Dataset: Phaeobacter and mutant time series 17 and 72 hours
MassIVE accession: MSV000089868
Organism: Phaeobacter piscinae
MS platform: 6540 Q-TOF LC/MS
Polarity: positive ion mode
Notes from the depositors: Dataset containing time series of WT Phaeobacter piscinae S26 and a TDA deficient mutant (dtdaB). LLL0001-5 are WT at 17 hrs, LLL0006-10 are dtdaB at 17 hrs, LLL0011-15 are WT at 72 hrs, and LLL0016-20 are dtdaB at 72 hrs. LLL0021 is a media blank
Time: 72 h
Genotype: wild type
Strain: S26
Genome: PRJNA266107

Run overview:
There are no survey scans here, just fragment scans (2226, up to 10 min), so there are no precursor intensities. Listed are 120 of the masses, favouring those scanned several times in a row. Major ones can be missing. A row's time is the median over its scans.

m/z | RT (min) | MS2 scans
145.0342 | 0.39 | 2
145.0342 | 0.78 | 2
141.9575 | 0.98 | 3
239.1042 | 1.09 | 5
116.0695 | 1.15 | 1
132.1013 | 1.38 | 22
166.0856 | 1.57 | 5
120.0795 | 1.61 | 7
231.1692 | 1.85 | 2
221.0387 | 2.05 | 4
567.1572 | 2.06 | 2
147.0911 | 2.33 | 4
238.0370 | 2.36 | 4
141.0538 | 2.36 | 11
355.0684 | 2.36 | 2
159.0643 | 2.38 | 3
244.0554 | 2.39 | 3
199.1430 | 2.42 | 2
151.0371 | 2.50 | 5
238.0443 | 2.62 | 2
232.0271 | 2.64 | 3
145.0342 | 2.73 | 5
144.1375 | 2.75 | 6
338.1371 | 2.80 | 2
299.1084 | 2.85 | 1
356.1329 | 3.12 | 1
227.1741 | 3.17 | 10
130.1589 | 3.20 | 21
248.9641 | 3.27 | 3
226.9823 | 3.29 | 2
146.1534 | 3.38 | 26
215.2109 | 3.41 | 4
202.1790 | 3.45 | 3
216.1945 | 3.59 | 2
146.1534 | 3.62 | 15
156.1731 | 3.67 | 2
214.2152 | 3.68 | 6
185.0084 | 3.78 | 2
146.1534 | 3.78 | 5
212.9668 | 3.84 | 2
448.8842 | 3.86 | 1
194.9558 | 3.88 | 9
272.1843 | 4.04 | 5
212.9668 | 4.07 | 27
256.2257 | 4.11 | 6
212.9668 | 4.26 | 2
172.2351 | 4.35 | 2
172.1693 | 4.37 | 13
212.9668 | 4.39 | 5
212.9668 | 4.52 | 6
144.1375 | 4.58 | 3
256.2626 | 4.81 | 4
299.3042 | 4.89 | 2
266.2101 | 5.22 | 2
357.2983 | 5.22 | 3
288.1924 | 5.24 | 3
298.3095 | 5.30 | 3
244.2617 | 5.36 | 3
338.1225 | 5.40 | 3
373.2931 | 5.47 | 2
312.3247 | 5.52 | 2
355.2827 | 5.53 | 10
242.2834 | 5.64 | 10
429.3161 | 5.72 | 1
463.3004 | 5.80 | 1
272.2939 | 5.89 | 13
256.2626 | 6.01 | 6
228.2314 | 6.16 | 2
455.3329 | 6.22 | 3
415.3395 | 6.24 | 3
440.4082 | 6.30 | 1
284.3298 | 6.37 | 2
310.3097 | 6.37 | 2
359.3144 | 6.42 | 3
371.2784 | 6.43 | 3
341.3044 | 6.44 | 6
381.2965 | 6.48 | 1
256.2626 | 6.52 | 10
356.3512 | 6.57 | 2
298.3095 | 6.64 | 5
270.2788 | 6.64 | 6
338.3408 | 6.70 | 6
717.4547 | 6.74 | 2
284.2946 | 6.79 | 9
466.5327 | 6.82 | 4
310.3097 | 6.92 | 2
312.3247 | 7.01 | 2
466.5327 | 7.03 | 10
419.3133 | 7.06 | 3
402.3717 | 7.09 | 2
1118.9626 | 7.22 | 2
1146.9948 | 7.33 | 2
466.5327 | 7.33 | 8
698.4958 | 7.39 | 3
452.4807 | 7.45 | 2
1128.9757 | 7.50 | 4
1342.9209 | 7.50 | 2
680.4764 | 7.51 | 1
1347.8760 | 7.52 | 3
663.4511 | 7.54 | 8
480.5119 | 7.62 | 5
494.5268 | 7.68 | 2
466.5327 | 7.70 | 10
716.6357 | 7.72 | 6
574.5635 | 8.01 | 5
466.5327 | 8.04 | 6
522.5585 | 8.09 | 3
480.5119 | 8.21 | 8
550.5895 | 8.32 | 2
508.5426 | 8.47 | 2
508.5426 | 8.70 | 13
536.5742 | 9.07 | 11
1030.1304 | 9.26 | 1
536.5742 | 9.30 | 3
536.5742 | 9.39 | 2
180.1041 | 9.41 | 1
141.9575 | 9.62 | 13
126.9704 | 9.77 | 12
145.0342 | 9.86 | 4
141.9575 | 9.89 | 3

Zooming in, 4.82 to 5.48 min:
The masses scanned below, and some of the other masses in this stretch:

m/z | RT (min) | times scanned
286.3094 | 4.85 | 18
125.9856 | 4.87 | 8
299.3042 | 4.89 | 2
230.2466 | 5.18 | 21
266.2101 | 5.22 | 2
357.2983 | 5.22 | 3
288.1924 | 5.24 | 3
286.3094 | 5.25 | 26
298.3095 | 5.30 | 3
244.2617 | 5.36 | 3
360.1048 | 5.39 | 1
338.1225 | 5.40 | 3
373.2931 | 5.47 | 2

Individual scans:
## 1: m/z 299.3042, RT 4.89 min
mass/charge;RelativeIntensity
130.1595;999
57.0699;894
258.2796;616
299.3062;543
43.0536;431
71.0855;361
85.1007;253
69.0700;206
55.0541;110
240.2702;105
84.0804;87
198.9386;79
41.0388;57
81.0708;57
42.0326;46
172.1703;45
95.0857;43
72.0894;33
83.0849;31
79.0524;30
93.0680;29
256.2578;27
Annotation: Assigned ions: 258.2796 C16H36NO+, 130.1595 C8H20N+, 57.0699 C4H9+, 43.0536 C3H7+. The ion is C18H39N2O+. Confidence 0.99.

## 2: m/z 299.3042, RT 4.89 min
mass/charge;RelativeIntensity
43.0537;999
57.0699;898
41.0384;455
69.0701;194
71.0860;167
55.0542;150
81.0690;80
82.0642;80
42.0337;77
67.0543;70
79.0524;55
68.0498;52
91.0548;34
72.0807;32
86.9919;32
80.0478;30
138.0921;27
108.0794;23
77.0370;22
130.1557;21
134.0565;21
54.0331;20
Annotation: The ion is C18H39N2O+. Another ion of the same compound would help confirm this. Confidence 0.93.

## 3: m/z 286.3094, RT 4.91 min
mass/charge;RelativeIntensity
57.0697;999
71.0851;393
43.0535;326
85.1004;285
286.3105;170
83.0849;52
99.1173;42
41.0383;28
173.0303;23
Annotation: Fragment formulas: 99.1173 C7H15+, 85.1004 C6H13+, 83.0849 C6H11+, 71.0851 C5H11+, 57.0697 C4H9+, 43.0535 C3H7+. The ion is C18H40NO+. Confidence 1.00.

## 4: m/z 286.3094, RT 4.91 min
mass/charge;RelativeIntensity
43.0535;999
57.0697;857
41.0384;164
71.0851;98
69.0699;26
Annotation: Assigned product ions: 57.0697 C4H9+, 43.0535 C3H7+. The ion is C18H40NO+. Confidence 0.93.

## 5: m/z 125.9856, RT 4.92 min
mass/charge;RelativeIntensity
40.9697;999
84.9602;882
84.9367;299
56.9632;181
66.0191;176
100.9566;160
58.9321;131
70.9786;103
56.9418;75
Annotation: Reads as inorganic or metal-containing ion. A better scan would help confirm this. Confidence 0.77.

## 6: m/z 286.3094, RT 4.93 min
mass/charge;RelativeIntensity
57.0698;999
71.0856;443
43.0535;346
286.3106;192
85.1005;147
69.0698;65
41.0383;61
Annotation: The ion is C18H40NO+. Confidence 1.00.

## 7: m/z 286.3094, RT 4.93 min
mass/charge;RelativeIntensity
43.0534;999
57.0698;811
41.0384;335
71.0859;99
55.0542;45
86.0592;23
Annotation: Fragments: 57.0698 C4H9+, 43.0534 C3H7+, 41.0384 C3H5+. The ion is C18H40NO+. Confidence 0.93.

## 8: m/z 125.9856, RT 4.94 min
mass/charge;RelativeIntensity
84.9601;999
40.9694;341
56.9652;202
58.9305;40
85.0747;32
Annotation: Reads as inorganic or metal-containing ion. Confidence 0.80.

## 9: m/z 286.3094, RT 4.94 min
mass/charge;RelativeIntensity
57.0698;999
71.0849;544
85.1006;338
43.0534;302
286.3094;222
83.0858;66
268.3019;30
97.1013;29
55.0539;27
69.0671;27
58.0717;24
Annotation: Fragments: 71.0849 C5H11+, 57.0698 C4H9+. The ion is C18H40NO+. Confidence 1.00.

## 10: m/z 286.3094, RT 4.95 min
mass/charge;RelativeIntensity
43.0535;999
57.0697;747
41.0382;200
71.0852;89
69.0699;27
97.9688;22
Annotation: Assigned ions: 71.0852 C5H11+, 57.0697 C4H9+, 43.0535 C3H7+, 41.0382 C3H5+. The ion is C18H40NO+. Confidence 0.93.

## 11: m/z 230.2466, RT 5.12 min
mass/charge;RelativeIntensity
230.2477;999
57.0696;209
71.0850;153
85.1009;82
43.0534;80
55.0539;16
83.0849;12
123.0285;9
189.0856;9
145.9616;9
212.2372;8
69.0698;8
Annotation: The ion is C14H32NO+. Confidence 1.00.

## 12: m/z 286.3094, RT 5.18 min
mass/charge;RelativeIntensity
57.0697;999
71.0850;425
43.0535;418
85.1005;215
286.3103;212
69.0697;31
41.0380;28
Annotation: The ion is C18H40NO+. Confidence 1.00.

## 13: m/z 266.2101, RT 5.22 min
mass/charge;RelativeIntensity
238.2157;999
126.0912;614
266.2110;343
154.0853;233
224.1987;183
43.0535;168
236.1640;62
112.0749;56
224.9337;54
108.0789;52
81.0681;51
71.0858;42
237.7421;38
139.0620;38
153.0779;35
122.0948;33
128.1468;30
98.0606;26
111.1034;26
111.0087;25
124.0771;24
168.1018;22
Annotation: The ion is C16H28NO2+. Confidence 0.99.

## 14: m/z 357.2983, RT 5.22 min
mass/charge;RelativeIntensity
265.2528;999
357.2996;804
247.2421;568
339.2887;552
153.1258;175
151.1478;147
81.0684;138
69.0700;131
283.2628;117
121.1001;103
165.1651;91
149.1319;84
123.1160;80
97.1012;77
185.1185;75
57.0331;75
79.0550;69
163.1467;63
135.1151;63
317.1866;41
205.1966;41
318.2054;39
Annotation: Level 3: C21H40O4 | [M+H]+ | MG 18:1 or isomer.

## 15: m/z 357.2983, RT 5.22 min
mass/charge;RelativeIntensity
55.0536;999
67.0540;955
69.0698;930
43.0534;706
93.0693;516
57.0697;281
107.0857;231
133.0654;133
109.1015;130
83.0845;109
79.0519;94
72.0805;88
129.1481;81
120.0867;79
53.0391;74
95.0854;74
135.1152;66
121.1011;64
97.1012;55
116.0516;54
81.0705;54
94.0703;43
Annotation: Ion C21H41O4+, likely [M+H]+ of C21H40O4; structure open. Confidence 0.92.

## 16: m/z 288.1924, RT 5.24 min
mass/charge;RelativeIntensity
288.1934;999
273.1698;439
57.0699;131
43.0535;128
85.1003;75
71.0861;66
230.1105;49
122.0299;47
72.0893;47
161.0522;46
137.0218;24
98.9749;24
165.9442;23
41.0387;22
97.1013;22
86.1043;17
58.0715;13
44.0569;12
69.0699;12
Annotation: The ion is C16H27NNaO2+. Another ion of the same compound would help confirm this. Confidence 0.98.

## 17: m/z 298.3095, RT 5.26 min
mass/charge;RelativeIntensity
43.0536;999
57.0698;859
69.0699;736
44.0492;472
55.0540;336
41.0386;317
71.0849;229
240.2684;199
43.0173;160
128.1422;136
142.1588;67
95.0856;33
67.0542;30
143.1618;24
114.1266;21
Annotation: Ion C19H40NO+, likely [M+H]+ of C19H39NO; structure open. Confidence 0.94.

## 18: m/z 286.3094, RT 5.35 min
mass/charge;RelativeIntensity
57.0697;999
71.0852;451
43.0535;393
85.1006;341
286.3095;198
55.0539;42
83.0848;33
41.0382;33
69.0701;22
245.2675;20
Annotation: The ion is C18H40NO+. Confidence 1.00.

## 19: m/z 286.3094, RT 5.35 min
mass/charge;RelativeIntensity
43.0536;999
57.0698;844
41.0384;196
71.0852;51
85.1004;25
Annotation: The ion is C18H40NO+. Confidence 0.93.

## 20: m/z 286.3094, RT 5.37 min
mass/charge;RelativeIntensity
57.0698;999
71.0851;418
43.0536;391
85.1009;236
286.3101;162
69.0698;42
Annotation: Assigned product ions: 85.1009 C6H13+, 71.0851 C5H11+, 57.0698 C4H9+, 43.0536 C3H7+. The ion is C18H40NO+. Confidence 1.00.

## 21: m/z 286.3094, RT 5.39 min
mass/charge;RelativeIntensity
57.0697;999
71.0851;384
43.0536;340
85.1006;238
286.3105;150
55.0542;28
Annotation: The ion is C18H40NO+. Confidence 1.00.

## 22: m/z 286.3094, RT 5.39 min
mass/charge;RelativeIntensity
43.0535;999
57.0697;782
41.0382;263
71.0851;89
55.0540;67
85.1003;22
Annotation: The ion is C18H40NO+. Confidence 0.93.

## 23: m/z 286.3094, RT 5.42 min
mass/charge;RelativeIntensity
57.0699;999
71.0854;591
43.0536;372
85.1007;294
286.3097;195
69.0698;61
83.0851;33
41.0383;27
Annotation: Assigned ions: 85.1007 C6H13+, 71.0854 C5H11+, 57.0699 C4H9+, 43.0536 C3H7+. The ion is C18H40NO+. Confidence 1.00.

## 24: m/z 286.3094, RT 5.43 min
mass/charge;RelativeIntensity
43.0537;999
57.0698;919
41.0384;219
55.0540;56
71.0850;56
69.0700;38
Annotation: The ion is C18H40NO+. Confidence 0.93.

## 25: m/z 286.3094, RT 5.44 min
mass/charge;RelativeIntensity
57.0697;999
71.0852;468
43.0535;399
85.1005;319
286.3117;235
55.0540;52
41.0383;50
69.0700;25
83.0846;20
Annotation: The ion is C18H40NO+. Confidence 1.00.

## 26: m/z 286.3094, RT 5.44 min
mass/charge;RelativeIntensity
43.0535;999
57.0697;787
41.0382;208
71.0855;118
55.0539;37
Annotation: The ion is C18H40NO+. Confidence 0.93.

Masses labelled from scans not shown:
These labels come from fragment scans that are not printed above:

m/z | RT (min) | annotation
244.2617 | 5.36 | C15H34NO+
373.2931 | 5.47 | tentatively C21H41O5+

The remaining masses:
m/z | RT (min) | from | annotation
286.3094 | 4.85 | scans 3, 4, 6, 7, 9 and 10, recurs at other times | C18H40NO+ (perhaps background, or a peak's tail)
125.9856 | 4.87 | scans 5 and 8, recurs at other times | probably an inorganic or metal-containing ion (perhaps background, or a peak's tail)
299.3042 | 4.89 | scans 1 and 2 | C18H39N2O+
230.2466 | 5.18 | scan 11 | C14H32NO+
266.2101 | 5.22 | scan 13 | C16H28NO2+
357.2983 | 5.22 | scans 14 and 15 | tentatively MG 18:1 or an isomer, C21H40O4 [M+H]+
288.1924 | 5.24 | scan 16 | probably C16H27NNaO2+
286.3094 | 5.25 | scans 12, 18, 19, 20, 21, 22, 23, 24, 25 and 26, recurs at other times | C18H40NO+ (perhaps background, or a peak's tail)
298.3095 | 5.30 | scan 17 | probably C19H39NO [M+H]+
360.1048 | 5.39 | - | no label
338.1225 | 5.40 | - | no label